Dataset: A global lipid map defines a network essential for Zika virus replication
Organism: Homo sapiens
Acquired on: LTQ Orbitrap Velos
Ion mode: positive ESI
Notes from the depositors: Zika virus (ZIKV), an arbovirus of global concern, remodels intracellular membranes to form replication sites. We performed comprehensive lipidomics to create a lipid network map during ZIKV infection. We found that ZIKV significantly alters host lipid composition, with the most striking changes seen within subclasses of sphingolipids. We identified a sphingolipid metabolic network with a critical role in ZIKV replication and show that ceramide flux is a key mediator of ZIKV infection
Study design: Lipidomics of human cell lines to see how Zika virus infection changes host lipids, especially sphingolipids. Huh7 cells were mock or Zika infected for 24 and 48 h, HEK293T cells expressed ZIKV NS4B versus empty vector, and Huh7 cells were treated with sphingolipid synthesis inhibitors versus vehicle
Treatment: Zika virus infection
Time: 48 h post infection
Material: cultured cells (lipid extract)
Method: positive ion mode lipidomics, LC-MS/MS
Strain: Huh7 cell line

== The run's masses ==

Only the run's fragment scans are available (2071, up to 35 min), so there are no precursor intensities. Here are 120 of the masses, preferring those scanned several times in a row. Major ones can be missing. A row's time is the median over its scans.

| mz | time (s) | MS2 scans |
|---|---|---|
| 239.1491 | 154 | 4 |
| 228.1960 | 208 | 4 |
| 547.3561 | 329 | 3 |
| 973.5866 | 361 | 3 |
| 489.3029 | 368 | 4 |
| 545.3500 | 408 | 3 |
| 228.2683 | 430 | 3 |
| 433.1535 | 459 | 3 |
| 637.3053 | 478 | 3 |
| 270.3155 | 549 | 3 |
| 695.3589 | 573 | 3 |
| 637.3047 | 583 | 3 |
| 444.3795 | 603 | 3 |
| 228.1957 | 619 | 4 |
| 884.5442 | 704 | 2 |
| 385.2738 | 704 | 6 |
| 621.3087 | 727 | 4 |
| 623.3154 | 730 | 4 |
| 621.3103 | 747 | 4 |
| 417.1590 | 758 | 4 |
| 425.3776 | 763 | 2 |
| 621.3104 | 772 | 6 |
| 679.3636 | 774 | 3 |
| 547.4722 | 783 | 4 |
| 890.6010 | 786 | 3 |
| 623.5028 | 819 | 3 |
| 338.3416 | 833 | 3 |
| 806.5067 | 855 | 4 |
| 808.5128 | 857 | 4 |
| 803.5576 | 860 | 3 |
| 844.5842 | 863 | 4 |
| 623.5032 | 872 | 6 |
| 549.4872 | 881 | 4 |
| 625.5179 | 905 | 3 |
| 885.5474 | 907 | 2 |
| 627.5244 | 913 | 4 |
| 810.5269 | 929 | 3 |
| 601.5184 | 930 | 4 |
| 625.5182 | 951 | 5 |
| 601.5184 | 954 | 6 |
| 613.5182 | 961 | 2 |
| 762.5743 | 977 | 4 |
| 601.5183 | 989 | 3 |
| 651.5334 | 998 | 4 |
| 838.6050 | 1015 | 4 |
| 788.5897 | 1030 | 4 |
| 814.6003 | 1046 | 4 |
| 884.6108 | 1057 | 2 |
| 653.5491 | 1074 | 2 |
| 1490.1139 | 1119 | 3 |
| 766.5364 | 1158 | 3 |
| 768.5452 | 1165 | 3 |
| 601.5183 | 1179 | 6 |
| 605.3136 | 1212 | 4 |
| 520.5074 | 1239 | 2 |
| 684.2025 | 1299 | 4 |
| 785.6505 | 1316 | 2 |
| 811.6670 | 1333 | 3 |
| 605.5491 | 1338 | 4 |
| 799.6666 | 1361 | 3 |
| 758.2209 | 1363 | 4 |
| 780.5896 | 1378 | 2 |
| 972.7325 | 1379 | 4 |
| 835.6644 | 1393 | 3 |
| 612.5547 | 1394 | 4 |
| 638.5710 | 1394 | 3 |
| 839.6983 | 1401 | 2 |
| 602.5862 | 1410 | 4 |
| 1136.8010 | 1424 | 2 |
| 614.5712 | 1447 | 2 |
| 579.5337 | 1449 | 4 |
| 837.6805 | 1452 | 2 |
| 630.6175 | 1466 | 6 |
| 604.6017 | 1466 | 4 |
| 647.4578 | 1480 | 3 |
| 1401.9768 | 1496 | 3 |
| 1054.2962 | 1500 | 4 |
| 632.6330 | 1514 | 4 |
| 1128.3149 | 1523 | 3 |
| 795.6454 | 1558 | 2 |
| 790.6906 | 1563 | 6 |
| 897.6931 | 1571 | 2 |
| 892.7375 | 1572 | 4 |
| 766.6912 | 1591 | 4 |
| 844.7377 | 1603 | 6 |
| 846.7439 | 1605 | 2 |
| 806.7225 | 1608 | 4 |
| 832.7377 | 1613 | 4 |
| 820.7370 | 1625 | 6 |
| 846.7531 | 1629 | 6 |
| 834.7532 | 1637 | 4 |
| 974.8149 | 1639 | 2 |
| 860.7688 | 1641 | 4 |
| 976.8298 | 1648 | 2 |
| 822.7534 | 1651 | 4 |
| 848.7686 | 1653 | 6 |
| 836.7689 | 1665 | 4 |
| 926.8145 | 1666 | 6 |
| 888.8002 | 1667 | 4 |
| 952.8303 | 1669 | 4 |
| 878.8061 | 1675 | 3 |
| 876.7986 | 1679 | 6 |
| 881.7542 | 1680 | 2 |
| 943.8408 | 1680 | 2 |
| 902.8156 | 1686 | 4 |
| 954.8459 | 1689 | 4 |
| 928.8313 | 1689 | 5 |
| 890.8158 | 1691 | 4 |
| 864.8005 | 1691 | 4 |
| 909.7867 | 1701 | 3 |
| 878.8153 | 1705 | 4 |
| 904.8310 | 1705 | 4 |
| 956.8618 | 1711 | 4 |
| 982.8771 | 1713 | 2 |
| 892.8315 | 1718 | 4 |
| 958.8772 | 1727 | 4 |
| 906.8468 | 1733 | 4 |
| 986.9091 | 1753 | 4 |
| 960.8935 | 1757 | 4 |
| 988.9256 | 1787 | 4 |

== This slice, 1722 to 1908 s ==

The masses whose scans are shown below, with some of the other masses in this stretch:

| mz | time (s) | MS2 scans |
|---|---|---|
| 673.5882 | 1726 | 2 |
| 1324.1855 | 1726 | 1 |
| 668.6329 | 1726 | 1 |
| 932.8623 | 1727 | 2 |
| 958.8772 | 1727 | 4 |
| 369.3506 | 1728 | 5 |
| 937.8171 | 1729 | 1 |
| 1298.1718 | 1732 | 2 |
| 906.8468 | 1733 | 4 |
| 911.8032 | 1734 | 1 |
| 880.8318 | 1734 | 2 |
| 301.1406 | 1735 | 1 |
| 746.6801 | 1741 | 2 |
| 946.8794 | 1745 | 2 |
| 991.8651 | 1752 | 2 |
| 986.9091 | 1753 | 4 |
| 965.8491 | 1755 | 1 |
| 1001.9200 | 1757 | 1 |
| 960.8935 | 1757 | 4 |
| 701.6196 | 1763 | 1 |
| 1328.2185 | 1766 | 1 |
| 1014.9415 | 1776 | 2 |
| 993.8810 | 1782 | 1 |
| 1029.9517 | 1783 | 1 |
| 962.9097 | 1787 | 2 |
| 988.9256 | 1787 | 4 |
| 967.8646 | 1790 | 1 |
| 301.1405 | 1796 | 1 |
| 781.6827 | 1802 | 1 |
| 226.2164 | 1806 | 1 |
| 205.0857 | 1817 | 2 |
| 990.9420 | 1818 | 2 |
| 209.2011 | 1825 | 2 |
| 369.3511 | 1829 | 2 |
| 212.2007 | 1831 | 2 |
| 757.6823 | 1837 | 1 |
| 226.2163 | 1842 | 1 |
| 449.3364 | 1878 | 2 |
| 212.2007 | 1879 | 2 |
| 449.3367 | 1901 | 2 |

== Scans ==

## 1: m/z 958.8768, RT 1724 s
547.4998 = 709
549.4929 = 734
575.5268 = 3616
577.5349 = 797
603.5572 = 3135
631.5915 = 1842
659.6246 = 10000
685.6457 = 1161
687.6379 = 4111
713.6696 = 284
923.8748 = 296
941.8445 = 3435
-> Ion formula probably C61H116NO6+.

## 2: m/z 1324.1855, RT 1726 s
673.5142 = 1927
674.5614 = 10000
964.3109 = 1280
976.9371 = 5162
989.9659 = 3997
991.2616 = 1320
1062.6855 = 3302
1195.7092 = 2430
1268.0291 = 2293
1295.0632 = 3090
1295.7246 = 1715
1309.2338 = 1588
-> Ion formula probably C90H156NaO4+. This ion alone may not settle the call.

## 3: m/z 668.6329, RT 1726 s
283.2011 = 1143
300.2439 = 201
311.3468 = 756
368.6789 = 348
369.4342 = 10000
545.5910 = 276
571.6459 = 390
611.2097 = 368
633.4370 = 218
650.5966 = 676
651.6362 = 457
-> Ion formula probably C45H82NO2+.

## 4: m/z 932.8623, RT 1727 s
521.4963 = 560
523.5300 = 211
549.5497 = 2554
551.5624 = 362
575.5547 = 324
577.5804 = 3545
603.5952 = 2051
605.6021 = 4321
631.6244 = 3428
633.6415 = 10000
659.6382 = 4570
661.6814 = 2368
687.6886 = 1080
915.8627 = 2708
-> Ion formula probably C59H114NO6+. (p = 0.77).
Peak formulas, by exact mass:
  915.8627: C59H113NO5+•

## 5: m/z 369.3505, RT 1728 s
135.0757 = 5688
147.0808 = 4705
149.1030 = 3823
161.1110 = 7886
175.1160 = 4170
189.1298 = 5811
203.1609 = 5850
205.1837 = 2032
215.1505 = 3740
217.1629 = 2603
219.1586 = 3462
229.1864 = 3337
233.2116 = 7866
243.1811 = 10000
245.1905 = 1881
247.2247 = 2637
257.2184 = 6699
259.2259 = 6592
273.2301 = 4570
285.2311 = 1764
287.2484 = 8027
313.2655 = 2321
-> Ion formula C27H45+; adduct and structure open. A better scan would help confirm this. Some main peaks are unassigned, so the spectrum may be mixed.

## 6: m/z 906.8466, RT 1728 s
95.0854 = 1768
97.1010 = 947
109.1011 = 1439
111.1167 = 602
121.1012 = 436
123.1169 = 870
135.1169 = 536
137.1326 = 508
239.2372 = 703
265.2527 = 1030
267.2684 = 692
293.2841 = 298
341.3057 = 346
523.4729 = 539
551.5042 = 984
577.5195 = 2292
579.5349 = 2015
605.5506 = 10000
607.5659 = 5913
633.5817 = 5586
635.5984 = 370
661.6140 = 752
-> Level 3: TG 54:1 | C57H108O6 | [M+NH4]+.
Peak formulas, by exact mass:
  95.0854: C7H11+
  97.1010: C7H13+
  109.1011: C8H13+
  111.1167: C8H15+
  121.1012: C9H13+
  123.1169: C9H15+
  135.1169: C10H15+
  137.1326: C10H17+
  239.2372: C16H31O+
  265.2527: C18H33O+
  267.2684: C18H35O+
  523.4729: C33H63O4+
  551.5042: C35H67O4+
  577.5195: C37H69O4+
  579.5349: C37H71O4+
  605.5506: C39H73O4+
  607.5659: C39H75O4+
  633.5817: C41H77O4+
  661.6140: C43H81O4+

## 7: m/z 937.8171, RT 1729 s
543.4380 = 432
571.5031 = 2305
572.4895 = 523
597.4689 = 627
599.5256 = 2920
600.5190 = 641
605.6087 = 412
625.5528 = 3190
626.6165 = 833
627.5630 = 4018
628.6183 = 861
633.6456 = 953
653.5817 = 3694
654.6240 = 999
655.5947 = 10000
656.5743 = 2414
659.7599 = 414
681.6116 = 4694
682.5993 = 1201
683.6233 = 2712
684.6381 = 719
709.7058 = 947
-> Ion formula probably C61H109O6+. This ion alone may not settle the call.

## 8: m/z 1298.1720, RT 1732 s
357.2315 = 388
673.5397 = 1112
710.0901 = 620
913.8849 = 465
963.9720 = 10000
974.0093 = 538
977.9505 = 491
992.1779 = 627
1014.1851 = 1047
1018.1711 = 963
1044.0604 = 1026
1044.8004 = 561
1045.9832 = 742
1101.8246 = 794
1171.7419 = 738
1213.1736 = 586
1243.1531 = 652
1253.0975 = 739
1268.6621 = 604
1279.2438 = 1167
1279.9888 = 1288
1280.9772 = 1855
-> Ion formula C90H153O4+; adduct and structure open. This ion alone may not settle the call.

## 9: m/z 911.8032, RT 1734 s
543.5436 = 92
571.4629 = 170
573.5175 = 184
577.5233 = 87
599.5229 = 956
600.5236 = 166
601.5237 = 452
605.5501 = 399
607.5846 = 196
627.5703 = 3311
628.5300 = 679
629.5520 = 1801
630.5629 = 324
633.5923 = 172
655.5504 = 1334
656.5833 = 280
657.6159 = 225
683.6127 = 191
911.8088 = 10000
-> Comes out with scan 6, and the two masses fit one molecule, C57H108O6, as [M+NH4]+ there and [M+Na]+ here. That would make the ion C57H108NaO6+.
Peak formulas, by exact mass:
  599.5229: C36H71O6+
  629.5520: C41H73O4+
  633.5923: C43H78NaO+
  911.8088: precursor

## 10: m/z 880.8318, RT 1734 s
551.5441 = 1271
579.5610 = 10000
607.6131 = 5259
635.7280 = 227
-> Ion formula C55H110NO6+; adduct and structure open. A better scan would help confirm this.

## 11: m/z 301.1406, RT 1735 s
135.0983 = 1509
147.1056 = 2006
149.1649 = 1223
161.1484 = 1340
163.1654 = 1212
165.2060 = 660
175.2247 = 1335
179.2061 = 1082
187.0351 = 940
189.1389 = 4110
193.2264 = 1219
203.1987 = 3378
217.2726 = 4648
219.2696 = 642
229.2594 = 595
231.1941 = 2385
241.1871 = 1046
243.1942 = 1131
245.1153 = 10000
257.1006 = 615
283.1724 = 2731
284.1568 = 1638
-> Ion formula probably C16H22NaO4+.

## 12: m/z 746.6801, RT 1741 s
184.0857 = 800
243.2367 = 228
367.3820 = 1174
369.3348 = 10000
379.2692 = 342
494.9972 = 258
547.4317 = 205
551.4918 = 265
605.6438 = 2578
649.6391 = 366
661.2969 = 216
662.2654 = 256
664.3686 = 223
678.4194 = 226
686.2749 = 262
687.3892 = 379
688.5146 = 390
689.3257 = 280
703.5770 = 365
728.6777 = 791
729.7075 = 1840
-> Ion formula probably C51H88NO2+.

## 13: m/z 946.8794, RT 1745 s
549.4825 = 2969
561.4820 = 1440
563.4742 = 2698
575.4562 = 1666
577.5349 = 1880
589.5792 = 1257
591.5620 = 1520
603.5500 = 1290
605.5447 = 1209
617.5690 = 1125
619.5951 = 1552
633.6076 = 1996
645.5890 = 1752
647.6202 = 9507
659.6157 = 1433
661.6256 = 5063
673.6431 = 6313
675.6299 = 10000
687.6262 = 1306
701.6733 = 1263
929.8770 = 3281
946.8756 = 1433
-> Ion formula probably C60H116NO6+.

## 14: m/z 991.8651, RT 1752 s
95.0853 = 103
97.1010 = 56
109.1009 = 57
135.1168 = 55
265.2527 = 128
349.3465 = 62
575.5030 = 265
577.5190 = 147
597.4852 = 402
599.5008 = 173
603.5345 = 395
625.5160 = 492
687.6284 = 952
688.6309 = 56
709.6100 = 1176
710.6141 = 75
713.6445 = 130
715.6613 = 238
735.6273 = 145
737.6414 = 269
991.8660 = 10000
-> Ion formula probably C63H116NaO6+.
Peak formulas, by exact mass:
  95.0853: C7H11+
  97.1010: C7H13+
  109.1009: C8H13+
  135.1168: C10H15+
  265.2527: C18H33O+
  349.3465: C24H45O+
  577.5190: C37H69O4+
  597.4852: C37H66NaO4+
  599.5008: C37H68NaO4+
  625.5160: C39H70NaO4+
  709.6100: C45H82NaO4+
  713.6445: C47H85O4+
  715.6613: C47H87O4+
  735.6273: C47H84NaO4+
  991.8660: precursor

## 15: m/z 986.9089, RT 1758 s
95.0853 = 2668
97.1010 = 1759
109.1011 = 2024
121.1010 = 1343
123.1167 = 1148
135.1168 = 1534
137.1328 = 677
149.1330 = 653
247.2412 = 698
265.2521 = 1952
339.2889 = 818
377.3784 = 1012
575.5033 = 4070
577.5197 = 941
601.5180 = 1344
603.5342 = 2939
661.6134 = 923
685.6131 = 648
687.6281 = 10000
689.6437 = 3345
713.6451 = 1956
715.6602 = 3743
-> Level 3: TG 60:3 | C63H116O6 | [M+NH4]+.
Peak formulas, by exact mass:
  95.0853: C7H11+
  97.1010: C7H13+
  109.1011: C8H13+
  121.1010: C9H13+
  123.1167: C9H15+
  135.1168: C10H15+
  137.1328: C10H17+
  149.1330: C11H17+
  247.2412: C18H31+
  265.2521: C18H33O+
  339.2889: C21H39O3+
  377.3784: C26H49O+
  575.5033: C37H67O4+
  577.5197: C37H69O4+
  601.5180: C39H69O4+
  603.5342: C39H71O4+
  661.6134: C43H81O4+
  685.6131: C45H81O4+
  687.6281: C45H83O4+
  689.6437: C45H85O4+
  713.6451: C47H85O4+
  715.6602: C47H87O4+

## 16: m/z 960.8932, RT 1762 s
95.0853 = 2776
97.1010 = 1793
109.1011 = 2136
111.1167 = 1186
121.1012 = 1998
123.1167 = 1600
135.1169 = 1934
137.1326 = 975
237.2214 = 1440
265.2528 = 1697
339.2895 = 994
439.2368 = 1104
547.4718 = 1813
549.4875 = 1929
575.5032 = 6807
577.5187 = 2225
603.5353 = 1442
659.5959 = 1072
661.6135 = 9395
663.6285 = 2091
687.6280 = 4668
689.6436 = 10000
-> triacylglycerol; TG 58:2; C61H114O6; [M+NH4]+.
Peak formulas, by exact mass:
  95.0853: C7H11+
  97.1010: C7H13+
  109.1011: C8H13+
  111.1167: C8H15+
  121.1012: C9H13+
  123.1167: C9H15+
  135.1169: C10H15+
  137.1326: C10H17+
  237.2214: C16H29O+
  265.2528: C18H33O+
  339.2895: C21H39O3+
  547.4718: C35H63O4+
  549.4875: C35H65O4+
  575.5032: C37H67O4+
  577.5187: C37H69O4+
  603.5353: C39H71O4+
  659.5959: C43H79O4+
  661.6135: C43H81O4+
  663.6285: C43H83O4+
  687.6280: C45H83O4+
  689.6436: C45H85O4+

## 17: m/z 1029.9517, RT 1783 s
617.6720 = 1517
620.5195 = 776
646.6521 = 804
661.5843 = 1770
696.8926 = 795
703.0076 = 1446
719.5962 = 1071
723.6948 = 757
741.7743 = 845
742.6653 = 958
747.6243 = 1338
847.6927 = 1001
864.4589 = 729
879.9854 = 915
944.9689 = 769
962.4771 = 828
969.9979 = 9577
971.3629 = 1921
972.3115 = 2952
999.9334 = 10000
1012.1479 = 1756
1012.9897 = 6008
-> Ion formula probably C65H125N2O6+. This ion alone may not settle the call.

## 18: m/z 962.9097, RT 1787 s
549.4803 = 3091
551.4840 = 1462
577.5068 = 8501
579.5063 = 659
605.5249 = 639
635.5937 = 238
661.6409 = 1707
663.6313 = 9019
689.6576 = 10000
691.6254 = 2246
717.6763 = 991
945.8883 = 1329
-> Ion formula C61H120NO6+; adduct and structure open. A better scan would help confirm this.

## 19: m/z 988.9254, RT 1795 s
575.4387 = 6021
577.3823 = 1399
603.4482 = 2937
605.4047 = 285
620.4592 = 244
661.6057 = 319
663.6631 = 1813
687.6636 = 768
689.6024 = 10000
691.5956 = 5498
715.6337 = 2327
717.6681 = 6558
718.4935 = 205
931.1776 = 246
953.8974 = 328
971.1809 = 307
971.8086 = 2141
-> Ion formula probably C63H122NO6+.

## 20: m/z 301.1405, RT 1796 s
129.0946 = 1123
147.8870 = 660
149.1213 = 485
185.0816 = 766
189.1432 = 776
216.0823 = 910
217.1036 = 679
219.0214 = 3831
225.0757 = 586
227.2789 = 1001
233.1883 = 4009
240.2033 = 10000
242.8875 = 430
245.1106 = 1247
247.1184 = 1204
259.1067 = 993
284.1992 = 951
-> Ion formula probably C16H22NaO4+. A better scan would help confirm this.

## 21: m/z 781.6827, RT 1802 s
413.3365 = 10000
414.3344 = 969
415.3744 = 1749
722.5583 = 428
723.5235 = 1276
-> Ion formula probably C53H90NaO2+. This ion alone may not settle the call.

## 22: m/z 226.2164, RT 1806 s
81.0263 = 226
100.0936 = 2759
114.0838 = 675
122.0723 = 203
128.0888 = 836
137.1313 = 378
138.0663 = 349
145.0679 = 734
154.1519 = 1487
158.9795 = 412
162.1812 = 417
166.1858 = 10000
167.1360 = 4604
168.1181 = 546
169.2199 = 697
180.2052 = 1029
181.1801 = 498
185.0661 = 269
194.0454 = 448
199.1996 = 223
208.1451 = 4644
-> Ion formula probably C14H28NO+. A better scan would help confirm this. Some main peaks are unassigned, so the spectrum may be mixed.

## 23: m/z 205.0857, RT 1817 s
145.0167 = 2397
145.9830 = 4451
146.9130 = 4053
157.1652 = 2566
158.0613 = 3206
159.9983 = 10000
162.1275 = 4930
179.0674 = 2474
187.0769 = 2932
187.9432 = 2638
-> Ion formula probably C12H13O3+. A better scan would help confirm this.

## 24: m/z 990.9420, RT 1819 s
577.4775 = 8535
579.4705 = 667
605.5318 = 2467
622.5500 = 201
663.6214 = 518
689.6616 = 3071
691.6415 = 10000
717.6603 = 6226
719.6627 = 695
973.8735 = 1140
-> Ion formula probably C63H124NO6+.

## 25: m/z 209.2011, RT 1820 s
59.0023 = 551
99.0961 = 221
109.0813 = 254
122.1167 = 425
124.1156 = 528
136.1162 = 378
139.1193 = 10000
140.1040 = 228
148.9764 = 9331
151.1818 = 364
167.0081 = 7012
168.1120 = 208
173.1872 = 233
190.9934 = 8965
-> Ion formula C13H25N2+; adduct and structure open. A better scan would help confirm this. Some main peaks are unassigned, so the spectrum may be mixed.

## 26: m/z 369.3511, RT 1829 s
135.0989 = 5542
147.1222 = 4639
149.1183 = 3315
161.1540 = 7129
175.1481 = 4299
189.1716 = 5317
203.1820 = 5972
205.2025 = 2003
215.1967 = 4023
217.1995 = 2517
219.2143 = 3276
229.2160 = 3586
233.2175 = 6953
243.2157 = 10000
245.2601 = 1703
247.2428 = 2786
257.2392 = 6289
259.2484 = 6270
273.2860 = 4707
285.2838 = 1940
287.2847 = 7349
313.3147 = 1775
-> Ion formula C27H45+; adduct and structure open. A better scan would help confirm this. Some main peaks are unassigned, so the spectrum may be mixed.

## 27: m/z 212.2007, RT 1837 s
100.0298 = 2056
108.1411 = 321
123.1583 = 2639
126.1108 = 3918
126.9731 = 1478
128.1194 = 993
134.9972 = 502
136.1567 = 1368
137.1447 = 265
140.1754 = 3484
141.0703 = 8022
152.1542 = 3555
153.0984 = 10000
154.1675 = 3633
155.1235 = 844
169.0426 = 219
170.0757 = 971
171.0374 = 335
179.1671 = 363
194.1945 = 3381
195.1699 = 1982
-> Ion formula probably C13H26NO+. Some main peaks are unassigned, so the spectrum may be mixed.

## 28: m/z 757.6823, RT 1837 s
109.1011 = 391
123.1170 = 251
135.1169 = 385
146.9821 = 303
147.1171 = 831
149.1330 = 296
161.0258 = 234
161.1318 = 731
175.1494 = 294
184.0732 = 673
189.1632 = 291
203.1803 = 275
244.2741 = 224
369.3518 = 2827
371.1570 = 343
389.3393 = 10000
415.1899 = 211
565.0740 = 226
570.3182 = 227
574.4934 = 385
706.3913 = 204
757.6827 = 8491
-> Tentatively the lipid CE 24:1 (C51H90O2, [M+Na]+). (p = 0.67).
Peak formulas, by exact mass:
  147.1171: C11H15+
  161.1318: C12H17+
  369.3518: C27H45+
  389.3393: C24H46NaO2+
  757.6827: precursor

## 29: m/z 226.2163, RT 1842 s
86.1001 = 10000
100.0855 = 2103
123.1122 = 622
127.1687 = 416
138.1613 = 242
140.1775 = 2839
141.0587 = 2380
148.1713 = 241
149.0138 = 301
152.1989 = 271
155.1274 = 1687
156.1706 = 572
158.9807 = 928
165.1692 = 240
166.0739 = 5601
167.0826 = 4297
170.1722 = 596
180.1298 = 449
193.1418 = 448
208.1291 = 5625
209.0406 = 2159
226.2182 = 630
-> Ion formula probably C14H28NO+. A better scan would help confirm this. Some main peaks are unassigned, so the spectrum may be mixed.

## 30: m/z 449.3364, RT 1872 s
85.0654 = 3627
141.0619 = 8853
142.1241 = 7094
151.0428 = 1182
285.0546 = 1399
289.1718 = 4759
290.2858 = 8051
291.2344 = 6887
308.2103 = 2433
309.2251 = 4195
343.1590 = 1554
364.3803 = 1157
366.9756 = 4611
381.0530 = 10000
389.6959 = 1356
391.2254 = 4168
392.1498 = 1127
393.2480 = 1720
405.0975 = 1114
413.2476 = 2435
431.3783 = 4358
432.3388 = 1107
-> Ion formula probably C26H45N2O4+. A better scan would help confirm this. Some main peaks are unassigned, so the spectrum may be mixed.

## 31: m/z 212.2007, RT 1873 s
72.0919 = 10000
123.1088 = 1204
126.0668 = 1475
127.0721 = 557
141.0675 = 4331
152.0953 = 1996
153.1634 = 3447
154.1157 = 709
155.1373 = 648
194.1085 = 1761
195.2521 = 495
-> Ion formula probably C13H26NO+. A better scan would help confirm this.

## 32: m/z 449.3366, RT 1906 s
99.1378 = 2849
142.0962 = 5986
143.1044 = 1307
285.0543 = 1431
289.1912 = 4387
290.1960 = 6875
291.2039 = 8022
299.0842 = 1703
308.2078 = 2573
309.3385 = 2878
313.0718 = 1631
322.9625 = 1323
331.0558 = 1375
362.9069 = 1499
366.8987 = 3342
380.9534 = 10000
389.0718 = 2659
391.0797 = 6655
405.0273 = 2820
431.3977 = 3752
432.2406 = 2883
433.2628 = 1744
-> Ion formula probably C26H45N2O4+. A better scan would help confirm this. Some main peaks are unassigned, so the spectrum may be mixed.

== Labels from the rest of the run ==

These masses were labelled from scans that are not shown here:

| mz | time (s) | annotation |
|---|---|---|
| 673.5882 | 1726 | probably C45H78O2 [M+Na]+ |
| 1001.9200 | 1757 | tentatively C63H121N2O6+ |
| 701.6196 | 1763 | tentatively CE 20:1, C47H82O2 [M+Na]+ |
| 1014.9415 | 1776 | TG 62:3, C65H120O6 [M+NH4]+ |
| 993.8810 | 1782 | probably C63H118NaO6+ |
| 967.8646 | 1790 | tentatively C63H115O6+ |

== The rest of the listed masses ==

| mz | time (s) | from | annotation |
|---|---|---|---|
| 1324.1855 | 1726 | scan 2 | tentatively C90H156NaO4+ |
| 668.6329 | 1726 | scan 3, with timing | probably [M+NH4]+ of the molecule that gives 673.5882 (C45H78O2) |
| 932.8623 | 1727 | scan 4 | tentatively C59H114NO6+ |
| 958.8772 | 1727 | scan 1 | tentatively C61H116NO6+ |
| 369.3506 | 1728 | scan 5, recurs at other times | probably C27H45+ (the spectrum may be mixed) (perhaps background, or a peak's tail) |
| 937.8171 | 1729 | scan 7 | tentatively C61H109O6+ |
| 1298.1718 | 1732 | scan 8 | probably C90H153O4+ |
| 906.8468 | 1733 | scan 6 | TG 54:1, C57H108O6 [M+NH4]+ |
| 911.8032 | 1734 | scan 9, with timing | probably [M+Na]+ of the molecule that gives 906.8468 (TG 54:1) |
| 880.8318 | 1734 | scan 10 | probably C55H110NO6+ |
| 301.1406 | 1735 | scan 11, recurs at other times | tentatively C16H22NaO4+ (perhaps background, or a peak's tail) |
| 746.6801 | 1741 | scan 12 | tentatively C51H88NO2+ |
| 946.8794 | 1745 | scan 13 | tentatively C60H116NO6+ |
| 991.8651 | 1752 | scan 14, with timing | probably [M+Na]+ of the molecule that gives 986.9091 (TG 60:3) |
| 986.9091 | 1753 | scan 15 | TG 60:3, C63H116O6 [M+NH4]+ |
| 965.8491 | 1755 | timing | probably [M+Na]+ of the molecule that gives 960.8935 (TG 58:2) |
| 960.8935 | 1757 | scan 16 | TG 58:2, C61H114O6 [M+NH4]+ |
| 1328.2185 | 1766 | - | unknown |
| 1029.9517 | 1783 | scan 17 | tentatively C65H125N2O6+ |
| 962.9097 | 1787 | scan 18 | probably C61H120NO6+ |
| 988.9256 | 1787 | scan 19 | tentatively C63H122NO6+ |
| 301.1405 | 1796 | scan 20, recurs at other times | tentatively C16H22NaO4+ (perhaps background, or a peak's tail) |
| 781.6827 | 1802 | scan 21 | tentatively C53H90NaO2+ |
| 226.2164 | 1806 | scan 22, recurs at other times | tentatively C14H28NO+ (the spectrum may be mixed) (perhaps background, or a peak's tail) |
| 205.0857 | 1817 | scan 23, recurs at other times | tentatively C12H13O3+ (perhaps background, or a peak's tail) |
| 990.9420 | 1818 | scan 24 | tentatively C63H124NO6+ |
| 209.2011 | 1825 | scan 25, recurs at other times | probably C13H25N2+ (the spectrum may be mixed) (perhaps background, or a peak's tail) |
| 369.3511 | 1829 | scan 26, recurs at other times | probably C27H45+ (the spectrum may be mixed) (perhaps background, or a peak's tail) |
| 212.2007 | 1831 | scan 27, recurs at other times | tentatively C13H26NO+ (the spectrum may be mixed) (perhaps background, or a peak's tail) |
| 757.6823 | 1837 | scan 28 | tentatively CE 24:1, C51H90O2 [M+Na]+ |
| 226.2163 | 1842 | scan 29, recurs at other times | tentatively C14H28NO+ (the spectrum may be mixed) (perhaps background, or a peak's tail) |
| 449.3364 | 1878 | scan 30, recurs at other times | tentatively C26H45N2O4+ (the spectrum may be mixed) (perhaps background, or a peak's tail) |
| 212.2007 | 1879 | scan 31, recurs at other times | tentatively C13H26NO+ (perhaps background, or a peak's tail) |
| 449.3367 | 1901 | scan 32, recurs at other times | tentatively C26H45N2O4+ (the spectrum may be mixed) (perhaps background, or a peak's tail) |

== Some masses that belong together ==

- At 1726 s, 2 masses probably come from one molecule, C45H78O2: 673.5882 [M+Na]+ and 668.6329 [M+NH4]+.
- At 1733 s, 2 masses probably come from one molecule, TG 54:1 (C57H108O6): 906.8468 [M+NH4]+ and 911.8032 [M+Na]+.
- At 1753 s, 2 masses probably come from one molecule, TG 60:3 (C63H116O6): 986.9091 [M+NH4]+ and 991.8651 [M+Na]+.
- At 1757 s, 2 masses probably come from one molecule, TG 58:2 (C61H114O6): 960.8935 [M+NH4]+ and 965.8491 [M+Na]+.